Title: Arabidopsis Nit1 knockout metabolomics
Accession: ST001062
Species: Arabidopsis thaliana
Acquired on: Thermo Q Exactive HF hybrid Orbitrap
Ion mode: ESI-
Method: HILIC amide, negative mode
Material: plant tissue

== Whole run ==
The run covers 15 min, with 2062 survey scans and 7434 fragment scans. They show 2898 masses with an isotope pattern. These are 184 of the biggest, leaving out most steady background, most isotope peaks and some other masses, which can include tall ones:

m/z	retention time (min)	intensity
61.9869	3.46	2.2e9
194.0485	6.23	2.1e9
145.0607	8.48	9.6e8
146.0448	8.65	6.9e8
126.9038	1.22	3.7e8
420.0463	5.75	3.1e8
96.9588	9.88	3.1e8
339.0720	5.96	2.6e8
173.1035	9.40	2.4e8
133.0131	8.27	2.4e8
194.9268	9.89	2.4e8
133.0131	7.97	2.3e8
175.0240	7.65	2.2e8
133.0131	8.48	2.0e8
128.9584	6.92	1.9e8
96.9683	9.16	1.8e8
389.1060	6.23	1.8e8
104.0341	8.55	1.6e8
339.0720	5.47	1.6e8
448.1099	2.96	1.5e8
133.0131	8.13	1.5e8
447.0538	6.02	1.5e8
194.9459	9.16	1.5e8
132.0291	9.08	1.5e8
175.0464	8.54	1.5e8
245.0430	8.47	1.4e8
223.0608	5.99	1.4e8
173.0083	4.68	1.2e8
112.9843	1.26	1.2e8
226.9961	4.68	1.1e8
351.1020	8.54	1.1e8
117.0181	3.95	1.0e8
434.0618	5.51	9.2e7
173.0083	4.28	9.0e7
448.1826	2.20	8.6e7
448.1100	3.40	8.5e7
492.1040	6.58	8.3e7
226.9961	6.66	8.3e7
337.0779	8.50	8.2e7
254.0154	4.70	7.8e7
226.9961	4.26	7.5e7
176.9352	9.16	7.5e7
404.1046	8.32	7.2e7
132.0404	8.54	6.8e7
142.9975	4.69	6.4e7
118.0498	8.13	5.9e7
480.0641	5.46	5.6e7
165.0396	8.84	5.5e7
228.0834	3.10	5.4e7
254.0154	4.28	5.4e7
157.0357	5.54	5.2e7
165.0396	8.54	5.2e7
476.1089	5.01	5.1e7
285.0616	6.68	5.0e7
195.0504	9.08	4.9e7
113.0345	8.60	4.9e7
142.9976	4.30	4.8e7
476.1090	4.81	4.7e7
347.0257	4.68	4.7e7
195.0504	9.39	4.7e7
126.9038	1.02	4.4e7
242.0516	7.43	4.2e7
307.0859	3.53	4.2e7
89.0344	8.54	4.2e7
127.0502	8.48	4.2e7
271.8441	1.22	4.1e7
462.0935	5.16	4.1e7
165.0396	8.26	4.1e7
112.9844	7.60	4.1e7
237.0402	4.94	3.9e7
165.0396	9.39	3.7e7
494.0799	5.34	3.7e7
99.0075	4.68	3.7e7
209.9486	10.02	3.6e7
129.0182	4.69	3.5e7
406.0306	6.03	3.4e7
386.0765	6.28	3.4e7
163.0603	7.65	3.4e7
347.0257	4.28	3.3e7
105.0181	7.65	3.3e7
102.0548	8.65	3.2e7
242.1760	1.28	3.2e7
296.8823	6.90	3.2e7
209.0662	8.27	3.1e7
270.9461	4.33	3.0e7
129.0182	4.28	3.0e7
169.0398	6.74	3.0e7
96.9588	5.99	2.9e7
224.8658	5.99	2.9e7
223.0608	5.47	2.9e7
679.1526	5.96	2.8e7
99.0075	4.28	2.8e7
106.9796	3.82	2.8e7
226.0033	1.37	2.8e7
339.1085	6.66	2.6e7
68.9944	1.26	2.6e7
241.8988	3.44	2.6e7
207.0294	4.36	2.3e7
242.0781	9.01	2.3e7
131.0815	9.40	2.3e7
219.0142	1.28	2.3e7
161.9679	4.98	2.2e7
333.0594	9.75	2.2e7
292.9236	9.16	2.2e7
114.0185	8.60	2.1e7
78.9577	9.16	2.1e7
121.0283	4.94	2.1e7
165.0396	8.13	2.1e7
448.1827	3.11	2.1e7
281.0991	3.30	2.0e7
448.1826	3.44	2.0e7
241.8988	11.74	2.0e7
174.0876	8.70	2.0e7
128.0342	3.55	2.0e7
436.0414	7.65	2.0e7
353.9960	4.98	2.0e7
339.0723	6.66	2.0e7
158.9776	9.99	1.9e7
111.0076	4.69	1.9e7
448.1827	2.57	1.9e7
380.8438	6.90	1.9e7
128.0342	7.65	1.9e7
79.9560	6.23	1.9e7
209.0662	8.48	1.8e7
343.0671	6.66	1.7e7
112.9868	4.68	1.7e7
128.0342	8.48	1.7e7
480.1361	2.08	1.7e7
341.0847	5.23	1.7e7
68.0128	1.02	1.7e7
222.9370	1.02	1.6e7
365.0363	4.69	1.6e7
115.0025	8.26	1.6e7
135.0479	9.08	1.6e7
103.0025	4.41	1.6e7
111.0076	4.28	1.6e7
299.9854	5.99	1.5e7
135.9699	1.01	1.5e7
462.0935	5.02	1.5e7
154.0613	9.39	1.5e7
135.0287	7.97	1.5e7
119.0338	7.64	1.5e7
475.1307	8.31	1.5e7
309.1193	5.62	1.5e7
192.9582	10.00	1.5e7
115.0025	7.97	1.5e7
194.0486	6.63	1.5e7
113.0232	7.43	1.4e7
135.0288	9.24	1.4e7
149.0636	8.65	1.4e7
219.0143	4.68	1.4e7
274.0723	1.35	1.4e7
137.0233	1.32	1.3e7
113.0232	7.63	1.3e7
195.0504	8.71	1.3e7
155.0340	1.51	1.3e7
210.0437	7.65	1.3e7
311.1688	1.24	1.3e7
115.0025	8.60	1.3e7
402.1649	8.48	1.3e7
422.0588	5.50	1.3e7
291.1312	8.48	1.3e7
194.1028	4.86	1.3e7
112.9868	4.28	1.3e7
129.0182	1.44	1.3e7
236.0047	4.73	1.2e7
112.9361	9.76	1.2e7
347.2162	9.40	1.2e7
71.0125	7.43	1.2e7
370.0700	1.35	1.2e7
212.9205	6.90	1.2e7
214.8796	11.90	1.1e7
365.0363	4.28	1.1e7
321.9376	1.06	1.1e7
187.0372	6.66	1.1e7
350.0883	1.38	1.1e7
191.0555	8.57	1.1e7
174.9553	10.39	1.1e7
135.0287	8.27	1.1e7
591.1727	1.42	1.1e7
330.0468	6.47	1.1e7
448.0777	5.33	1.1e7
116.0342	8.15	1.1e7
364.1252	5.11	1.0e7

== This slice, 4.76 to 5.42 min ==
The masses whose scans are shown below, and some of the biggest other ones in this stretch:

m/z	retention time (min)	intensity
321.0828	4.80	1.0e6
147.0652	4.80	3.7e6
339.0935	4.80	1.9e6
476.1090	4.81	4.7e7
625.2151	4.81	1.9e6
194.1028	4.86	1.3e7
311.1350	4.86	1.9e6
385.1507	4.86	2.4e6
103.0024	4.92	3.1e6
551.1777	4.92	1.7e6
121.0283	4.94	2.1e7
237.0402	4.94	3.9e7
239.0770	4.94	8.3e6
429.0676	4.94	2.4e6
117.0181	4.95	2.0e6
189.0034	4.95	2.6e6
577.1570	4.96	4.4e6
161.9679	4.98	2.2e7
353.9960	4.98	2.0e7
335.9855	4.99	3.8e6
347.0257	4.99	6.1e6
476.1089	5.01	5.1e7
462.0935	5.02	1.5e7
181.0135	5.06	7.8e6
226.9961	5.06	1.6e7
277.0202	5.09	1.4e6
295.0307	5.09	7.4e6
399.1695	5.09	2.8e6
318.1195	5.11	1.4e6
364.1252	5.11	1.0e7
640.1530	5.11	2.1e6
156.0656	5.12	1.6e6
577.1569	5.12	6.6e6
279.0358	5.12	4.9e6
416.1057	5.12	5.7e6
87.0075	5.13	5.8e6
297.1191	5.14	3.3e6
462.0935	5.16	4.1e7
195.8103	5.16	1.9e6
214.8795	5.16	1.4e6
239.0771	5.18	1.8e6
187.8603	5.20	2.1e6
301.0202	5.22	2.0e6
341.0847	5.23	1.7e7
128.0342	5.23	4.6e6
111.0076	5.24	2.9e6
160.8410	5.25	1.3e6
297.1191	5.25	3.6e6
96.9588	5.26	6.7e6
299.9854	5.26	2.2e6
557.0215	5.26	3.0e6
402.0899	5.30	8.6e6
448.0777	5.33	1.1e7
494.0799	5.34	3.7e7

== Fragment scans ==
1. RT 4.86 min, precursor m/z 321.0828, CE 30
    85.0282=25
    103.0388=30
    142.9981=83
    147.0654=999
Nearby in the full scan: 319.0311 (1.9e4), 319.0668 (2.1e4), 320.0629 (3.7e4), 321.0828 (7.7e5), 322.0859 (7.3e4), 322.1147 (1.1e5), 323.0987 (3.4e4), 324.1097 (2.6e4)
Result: Candidate ion formulas, none certain: C12H17O10-, score 0.81. The first would be C12H18O10 as [M-H]-. If C12H17O10-: assigned ions: 147.0654 C6H11O4-, 142.9981 C5H3O5-.

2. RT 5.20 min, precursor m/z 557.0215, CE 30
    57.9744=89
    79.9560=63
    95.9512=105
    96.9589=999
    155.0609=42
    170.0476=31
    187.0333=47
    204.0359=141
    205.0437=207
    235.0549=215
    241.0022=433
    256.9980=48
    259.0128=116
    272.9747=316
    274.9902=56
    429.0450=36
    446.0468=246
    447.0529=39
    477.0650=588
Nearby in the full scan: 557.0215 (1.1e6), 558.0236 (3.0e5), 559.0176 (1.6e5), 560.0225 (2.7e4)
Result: Best ion formula, uncertain: C17H21N2O13S3-.
Assigned peaks: 204.0359 = C3H10NO9- | 155.0609 = C10H7N2- | 96.9589 = HO4S- | 57.9744 = CNS-
Chance of each structure for C17H22N2O13S3 [M-H]-: COn1cc(CC(=NOS(=O)(=O)O)SC2OC(CO)C(O)C(OS(=O)(=O)O)C2O)c2ccccc21 (in silico), p=0.15 | none of these, p=0.85

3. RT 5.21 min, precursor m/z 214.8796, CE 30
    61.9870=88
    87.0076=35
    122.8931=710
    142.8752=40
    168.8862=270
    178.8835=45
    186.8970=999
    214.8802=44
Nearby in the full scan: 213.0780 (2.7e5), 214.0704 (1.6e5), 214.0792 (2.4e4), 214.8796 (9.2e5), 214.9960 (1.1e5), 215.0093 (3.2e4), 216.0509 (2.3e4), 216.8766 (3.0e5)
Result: Likely inorganic or metal-containing ion.

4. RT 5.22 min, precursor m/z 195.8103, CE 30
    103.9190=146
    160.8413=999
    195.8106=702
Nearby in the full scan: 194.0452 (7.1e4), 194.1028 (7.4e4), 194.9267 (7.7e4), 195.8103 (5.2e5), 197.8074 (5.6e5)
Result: Likely inorganic or metal-containing ion. This scan alone may not settle the call.

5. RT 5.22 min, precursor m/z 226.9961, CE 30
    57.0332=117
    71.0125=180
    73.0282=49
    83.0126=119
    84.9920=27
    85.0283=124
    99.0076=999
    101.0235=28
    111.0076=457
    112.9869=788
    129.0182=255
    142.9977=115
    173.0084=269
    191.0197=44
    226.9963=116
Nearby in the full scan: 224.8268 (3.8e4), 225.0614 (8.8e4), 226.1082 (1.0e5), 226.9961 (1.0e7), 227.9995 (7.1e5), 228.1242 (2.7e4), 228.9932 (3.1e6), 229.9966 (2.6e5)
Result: C6H8ClO7-; most likely C6H9ClO7 as [M-H]-. No structure assigned.
Assigned peaks: 226.9963 = precursor | 191.0197 = C6H7O7- (HCl lost) | 173.0084 = C6H5O6- | 142.9977 = C5H3O5- | 129.0182 = C5H5O4- (CH3ClO3 lost) | 112.9869 = C4HO4- | 111.0076 = C5H3O3- | 99.0076 = C4H3O3- | 85.0283 = C4H5O2- | 83.0126 = C4H3O2- | 73.0282 = C3H5O2- | 71.0125 = C3H3O2- | 57.0332 = C3H5O-
Chance of each structure: O=C1OC(C(O)CO)C2(O)OC12O as [M+Cl]-, p=0.08 | 5-[(1S)-1,2-dihydroxyethyl]-4-hydroperoxyoxolane-2,3-dione, O=C1OC(C(O)CO)C(OO)C1=O as [M+Cl]-, p=0.07 | 5-[(1S)-1,2-dihydroxyethyl]-3,3-dihydroxyoxolane-2,4-dione, O=C1OC(C(O)CO)C(=O)C1(O)O as [M+Cl]-, p=0.06 | O=C(O)C(O)C(O)C(Cl)C(O)C(=O)O as [M-H]- (in silico), p=0.04 | none of these, p=0.75

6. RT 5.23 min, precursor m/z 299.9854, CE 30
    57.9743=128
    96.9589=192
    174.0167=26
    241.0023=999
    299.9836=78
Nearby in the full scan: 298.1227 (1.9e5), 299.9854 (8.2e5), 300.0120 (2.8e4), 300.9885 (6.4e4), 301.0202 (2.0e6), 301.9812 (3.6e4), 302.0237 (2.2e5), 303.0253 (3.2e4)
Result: Best ion formula, uncertain: C7H10NO8S2-.
Assigned peaks: 299.9836 = precursor | 241.0023 = C6H9O8S- (CHNS lost) | 96.9589 = HO4S- | 57.9743 = CNS-
Chance of each structure for C7H11NO8S2 [M-H]-: N#CSC1OC(COS(=O)(=O)O)C(O)C(O)C1O (in silico), p=0.11 | none of these, p=0.89

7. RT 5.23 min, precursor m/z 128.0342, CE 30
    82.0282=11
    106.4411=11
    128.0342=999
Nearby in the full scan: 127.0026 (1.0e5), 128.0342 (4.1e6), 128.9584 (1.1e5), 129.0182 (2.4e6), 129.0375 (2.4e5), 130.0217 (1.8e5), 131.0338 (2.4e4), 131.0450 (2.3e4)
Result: Best ion formula, uncertain: C5H6NO3-. This scan alone may not settle the call.

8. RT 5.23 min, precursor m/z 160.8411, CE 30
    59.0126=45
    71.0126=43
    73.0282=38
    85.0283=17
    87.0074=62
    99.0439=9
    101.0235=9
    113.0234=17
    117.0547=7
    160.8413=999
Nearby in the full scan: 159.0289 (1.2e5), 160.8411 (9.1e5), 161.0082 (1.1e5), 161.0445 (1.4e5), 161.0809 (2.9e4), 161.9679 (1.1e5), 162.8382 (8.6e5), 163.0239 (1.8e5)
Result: Unassigned.

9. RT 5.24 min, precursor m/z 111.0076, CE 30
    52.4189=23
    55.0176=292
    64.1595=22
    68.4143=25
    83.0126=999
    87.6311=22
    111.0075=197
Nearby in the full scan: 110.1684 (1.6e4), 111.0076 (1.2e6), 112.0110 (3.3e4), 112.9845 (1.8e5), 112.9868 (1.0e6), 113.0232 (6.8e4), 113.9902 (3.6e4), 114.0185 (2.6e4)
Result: C5H3O3-; most likely C5H4O3 as [M-H]-. No structure assigned. This scan alone may not settle the call.
Assigned peaks: 111.0075 = precursor | 83.0126 = C4H3O2- (CO lost) | 55.0176 = C3H3O- (C2O2 lost)
Chance of each structure for C5H4O3 [M-H]-: 3-hydroxy-2H-pyran-2-one, O=c1occcc1O, p=0.07 | 3-Hydroxy-4H-pyran-4-one, O=c1ccocc1O, p=0.03 | none of these, p=0.90

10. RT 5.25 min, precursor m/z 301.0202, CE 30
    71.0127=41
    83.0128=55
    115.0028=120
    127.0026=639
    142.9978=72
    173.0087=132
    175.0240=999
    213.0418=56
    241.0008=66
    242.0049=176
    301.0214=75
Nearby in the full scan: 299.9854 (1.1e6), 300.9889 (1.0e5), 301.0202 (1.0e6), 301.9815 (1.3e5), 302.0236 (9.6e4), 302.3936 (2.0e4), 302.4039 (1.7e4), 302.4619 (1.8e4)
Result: Ion formula C11H9O10-; adduct and structure open. This ion alone may not settle the call.
Assigned peaks: 173.0087 = C6H5O6- | 142.9978 = C5H3O5- | 127.0026 = C5H3O4- | 115.0028 = C4H3O4- | 83.0128 = C4H3O2- | 71.0127 = C3H3O2-

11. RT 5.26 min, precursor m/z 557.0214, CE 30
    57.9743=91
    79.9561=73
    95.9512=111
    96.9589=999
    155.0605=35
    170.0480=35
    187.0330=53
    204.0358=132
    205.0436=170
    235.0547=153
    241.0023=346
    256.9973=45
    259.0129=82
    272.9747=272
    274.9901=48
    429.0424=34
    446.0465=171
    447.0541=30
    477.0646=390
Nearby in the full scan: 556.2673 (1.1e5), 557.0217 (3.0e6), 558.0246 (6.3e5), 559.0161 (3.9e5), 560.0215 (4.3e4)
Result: Best ion formula, uncertain: C17H21N2O13S3-.
Assigned peaks: 204.0358 = C3H10NO9- | 96.9589 = HO4S- | 57.9743 = CNS-
Chance of each structure for C17H22N2O13S3 [M-H]-: COn1cc(CC(=NOS(=O)(=O)O)SC2OC(CO)C(O)C(OS(=O)(=O)O)C2O)c2ccccc21 (in silico), p=0.15 | none of these, p=0.85

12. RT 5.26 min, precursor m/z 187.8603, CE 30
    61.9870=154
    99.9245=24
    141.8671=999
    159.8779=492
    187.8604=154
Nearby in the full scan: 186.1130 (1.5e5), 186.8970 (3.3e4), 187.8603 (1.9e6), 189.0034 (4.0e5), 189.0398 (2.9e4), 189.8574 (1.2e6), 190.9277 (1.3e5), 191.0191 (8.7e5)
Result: Likely inorganic or metal-containing ion.

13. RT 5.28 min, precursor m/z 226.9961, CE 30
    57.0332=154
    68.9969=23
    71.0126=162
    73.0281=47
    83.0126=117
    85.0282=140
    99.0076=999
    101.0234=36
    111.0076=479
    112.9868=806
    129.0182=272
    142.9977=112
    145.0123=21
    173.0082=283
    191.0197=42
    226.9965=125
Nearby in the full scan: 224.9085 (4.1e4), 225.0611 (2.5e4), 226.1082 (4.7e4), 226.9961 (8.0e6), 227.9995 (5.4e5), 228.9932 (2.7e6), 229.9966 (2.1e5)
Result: C6H8ClO7-; most likely C6H9ClO7 as [M-H]-. No structure assigned.
Assigned peaks: 226.9965 = precursor | 173.0082 = C6H5O6- | 142.9977 = C5H3O5- | 129.0182 = C5H5O4- (CH3ClO3 lost) | 112.9868 = C4HO4- | 111.0076 = C5H3O3- | 99.0076 = C4H3O3- | 85.0282 = C4H5O2- | 83.0126 = C4H3O2- | 73.0281 = C3H5O2- | 71.0126 = C3H3O2- | 57.0332 = C3H5O-
Chance of each structure: O=C1OC(C(O)CO)C2(O)OC12O as [M+Cl]-, p=0.08 | 5-[(1S)-1,2-dihydroxyethyl]-4-hydroperoxyoxolane-2,3-dione, O=C1OC(C(O)CO)C(OO)C1=O as [M+Cl]-, p=0.07 | 5-[(1S)-1,2-dihydroxyethyl]-3,3-dihydroxyoxolane-2,4-dione, O=C1OC(C(O)CO)C(=O)C1(O)O as [M+Cl]-, p=0.06 | O=C(O)C(O)C(O)C(Cl)C(O)C(=O)O as [M-H]- (in silico), p=0.04 | none of these, p=0.75

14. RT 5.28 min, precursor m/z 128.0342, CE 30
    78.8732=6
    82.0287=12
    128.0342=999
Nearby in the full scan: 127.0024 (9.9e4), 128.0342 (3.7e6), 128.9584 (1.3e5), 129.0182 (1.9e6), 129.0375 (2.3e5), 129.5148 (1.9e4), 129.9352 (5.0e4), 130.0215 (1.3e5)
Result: Ion formula C5H6NO3-; adduct and structure open. This scan alone may not settle the call.
Assigned peaks: 128.0342 = precursor | 82.0287 = C4H4NO- (CH2O2 lost)

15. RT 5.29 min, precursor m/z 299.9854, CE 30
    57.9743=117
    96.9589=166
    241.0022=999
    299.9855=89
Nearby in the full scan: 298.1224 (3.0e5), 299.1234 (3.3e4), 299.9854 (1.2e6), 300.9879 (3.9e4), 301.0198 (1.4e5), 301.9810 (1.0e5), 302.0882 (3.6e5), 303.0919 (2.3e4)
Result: Best ion formula, uncertain: C7H10NO8S2-.
Assigned peaks: 299.9855 = precursor | 241.0022 = C6H9O8S- (CHNS lost) | 96.9589 = HO4S- | 57.9743 = CNS-
Chance of each structure for C7H11NO8S2 [M-H]-: N#CSC1OC(COS(=O)(=O)O)C(O)C(O)C1O (in silico), p=0.11 | none of these, p=0.89

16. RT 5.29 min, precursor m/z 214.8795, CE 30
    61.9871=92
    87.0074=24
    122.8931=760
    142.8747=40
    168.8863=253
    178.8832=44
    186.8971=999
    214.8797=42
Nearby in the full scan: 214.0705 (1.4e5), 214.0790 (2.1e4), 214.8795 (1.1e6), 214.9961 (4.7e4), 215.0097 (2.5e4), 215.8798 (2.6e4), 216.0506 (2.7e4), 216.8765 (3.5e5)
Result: Likely inorganic or metal-containing ion.

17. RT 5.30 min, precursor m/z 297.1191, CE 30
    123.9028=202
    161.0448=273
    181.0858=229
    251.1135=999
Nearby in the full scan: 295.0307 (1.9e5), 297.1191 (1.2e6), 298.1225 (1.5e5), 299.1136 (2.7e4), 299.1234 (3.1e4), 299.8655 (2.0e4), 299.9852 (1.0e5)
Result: Ion formula C11H21O9-; adduct and structure open. This scan alone may not settle the call.
Assigned peaks: 251.1135 = C10H19O7- (CH2O2 lost) | 181.0858 = C10H13O3- | 161.0448 = C6H9O5-

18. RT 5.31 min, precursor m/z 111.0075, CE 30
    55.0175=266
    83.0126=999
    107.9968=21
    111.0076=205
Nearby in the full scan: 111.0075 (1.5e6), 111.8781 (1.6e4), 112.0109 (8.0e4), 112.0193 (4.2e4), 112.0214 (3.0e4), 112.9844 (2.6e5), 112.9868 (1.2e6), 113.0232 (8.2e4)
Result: C5H3O3-; most likely C5H4O3 as [M-H]-. No structure assigned. This scan alone may not settle the call.
Assigned peaks: 111.0076 = precursor | 83.0126 = C4H3O2- (CO lost) | 55.0175 = C3H3O- (C2O2 lost)
Chance of each structure for C5H4O3 [M-H]-: 3-hydroxy-2H-pyran-2-one, O=c1occcc1O, p=0.12 | 2-hydroxyfuran-3-carbaldehyde, O=Cc1ccoc1O, p=0.05 | 5-hydroxyfuran-2-carbaldehyde, O=Cc1ccc(O)o1, p=0.05 | 3-hydroxyfuran-2-carbaldehyde, O=Cc1occc1O, p=0.04 | 5-hydroxycyclopent-3-ene-1,2-dione, O=C1C=CC(O)C1=O (in silico), p=0.03 | none of these, p=0.71

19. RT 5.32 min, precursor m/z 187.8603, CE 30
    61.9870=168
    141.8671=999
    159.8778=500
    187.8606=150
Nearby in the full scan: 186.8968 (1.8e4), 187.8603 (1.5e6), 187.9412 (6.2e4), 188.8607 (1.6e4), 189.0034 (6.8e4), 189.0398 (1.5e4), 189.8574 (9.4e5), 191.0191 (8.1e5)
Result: Likely inorganic or metal-containing ion.

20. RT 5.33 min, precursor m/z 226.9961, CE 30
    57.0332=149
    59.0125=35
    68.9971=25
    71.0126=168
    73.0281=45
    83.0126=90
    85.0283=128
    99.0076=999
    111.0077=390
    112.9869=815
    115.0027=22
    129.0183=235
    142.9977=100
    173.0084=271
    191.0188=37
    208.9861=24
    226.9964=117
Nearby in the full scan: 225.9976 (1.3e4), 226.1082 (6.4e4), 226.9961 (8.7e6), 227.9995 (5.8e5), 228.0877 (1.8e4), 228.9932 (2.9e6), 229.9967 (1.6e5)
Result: C6H8ClO7-; most likely C6H9ClO7 as [M-H]-. No structure assigned.
Assigned peaks: 226.9964 = precursor | 173.0084 = C6H5O6- | 142.9977 = C5H3O5- | 129.0183 = C5H5O4- (CH3ClO3 lost) | 112.9869 = C4HO4- | 111.0077 = C5H3O3- | 99.0076 = C4H3O3- | 85.0283 = C4H5O2- | 83.0126 = C4H3O2- | 73.0281 = C3H5O2- | 71.0126 = C3H3O2- | 57.0332 = C3H5O-
Chance of each structure: O=C1OC(C(O)CO)C2(O)OC12O as [M+Cl]-, p=0.08 | 5-[(1S)-1,2-dihydroxyethyl]-4-hydroperoxyoxolane-2,3-dione, O=C1OC(C(O)CO)C(OO)C1=O as [M+Cl]-, p=0.07 | 5-[(1S)-1,2-dihydroxyethyl]-3,3-dihydroxyoxolane-2,4-dione, O=C1OC(C(O)CO)C(=O)C1(O)O as [M+Cl]-, p=0.06 | O=C(O)C(O)C(O)C(Cl)C(O)C(=O)O as [M-H]- (in silico), p=0.04 | none of these, p=0.75

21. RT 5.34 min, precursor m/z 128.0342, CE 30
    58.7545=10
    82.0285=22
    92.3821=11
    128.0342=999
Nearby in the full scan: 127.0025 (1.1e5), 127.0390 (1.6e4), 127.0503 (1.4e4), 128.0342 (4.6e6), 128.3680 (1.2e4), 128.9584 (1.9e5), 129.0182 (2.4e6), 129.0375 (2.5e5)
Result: Ion formula C5H6NO3-; adduct and structure open. This scan alone may not settle the call.
Assigned peaks: 128.0342 = precursor | 82.0285 = C4H4NO- (CH2O2 lost)

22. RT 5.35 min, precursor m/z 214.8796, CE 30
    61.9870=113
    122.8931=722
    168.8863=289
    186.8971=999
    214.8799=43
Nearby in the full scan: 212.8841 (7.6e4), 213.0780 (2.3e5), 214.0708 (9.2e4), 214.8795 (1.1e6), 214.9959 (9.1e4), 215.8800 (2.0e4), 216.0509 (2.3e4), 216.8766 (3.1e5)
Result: Likely inorganic or metal-containing ion.

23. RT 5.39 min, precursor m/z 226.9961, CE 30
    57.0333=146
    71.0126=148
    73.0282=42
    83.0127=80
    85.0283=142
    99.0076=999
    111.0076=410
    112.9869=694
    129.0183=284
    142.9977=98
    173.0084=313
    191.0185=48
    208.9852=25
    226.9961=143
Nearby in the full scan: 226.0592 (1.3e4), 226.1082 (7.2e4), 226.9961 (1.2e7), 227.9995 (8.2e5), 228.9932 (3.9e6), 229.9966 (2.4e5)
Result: C6H8ClO7-; most likely C6H9ClO7 as [M-H]-. No structure assigned.
Assigned peaks: 226.9961 = precursor | 191.0185 = C6H7O7- (HCl lost) | 173.0084 = C6H5O6- | 142.9977 = C5H3O5- | 129.0183 = C5H5O4- (CH3ClO3 lost) | 112.9869 = C4HO4- | 111.0076 = C5H3O3- | 99.0076 = C4H3O3- | 85.0283 = C4H5O2- | 83.0127 = C4H3O2- | 73.0282 = C3H5O2- | 71.0126 = C3H3O2- | 57.0333 = C3H5O-
Chance of each structure: O=C1OC(C(O)CO)C2(O)OC12O as [M+Cl]-, p=0.08 | 5-[(1S)-1,2-dihydroxyethyl]-4-hydroperoxyoxolane-2,3-dione, O=C1OC(C(O)CO)C(OO)C1=O as [M+Cl]-, p=0.07 | 5-[(1S)-1,2-dihydroxyethyl]-3,3-dihydroxyoxolane-2,4-dione, O=C1OC(C(O)CO)C(=O)C1(O)O as [M+Cl]-, p=0.06 | O=C(O)C(O)C(O)C(Cl)C(O)C(=O)O as [M-H]- (in silico), p=0.04 | none of these, p=0.75

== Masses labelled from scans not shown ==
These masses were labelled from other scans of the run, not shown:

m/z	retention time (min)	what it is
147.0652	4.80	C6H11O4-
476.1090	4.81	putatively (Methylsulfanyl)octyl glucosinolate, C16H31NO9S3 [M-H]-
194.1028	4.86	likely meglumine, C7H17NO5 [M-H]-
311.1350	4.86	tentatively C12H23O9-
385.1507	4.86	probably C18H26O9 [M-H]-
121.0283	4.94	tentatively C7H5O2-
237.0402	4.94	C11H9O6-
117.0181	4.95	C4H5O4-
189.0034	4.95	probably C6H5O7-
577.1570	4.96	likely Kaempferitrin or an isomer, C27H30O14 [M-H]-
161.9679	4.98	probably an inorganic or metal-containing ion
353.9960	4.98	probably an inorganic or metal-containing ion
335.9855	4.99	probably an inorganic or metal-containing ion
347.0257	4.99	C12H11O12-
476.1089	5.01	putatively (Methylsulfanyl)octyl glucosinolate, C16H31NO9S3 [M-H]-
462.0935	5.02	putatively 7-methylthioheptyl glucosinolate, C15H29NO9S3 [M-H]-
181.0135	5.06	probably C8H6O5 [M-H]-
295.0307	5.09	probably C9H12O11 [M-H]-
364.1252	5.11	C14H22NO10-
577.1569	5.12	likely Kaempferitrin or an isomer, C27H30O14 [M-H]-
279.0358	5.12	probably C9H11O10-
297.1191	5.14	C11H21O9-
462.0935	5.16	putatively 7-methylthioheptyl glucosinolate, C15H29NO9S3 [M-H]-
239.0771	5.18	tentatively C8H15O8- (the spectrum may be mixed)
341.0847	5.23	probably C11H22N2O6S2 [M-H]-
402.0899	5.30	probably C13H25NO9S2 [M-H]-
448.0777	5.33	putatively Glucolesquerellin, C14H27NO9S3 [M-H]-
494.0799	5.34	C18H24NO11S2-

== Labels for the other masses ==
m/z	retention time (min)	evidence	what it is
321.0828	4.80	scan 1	not assigned
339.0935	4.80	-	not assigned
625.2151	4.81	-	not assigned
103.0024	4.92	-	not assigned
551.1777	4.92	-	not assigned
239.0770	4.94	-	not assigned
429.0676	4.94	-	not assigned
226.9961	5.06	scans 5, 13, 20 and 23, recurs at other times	probably C6H9ClO7 [M-H]- (perhaps background, or a peak's tail)
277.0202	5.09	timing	probably [M-H-H2O]- of the molecule that gives 295.0307 (C9H12O11)
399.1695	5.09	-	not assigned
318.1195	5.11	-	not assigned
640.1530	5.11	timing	probably [M+NO3]- of the molecule that gives 577.1569 (likely Kaempferitrin or an isomer)
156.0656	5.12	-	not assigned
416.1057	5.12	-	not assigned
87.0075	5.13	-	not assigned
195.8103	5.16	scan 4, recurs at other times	probably an inorganic or metal-containing ion (perhaps background, or a peak's tail)
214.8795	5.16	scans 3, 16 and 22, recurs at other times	probably an inorganic or metal-containing ion (perhaps background, or a peak's tail)
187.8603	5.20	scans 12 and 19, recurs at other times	probably an inorganic or metal-containing ion (perhaps background, or a peak's tail)
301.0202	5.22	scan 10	probably C11H9O10-
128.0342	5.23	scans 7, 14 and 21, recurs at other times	tentatively C5H6NO3- (perhaps background, or a peak's tail)
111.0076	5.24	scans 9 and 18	probably C5H4O3 [M-H]-
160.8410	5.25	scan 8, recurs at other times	not assigned (perhaps background, or a peak's tail)
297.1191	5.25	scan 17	probably C11H21O9-
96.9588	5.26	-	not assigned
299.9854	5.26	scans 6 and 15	tentatively C7H10NO8S2-
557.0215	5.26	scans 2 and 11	tentatively C17H21N2O13S3-

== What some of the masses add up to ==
- At 5.09 min, 2 masses probably come from one molecule, C9H12O11: 295.0307 [M-H]- and 277.0202 [M-H-H2O]-.
- At 5.12 min, 2 masses probably come from one molecule, likely Kaempferitrin or an isomer (C27H30O14): 577.1569 [M-H]- and 640.1530 [M+NO3]-.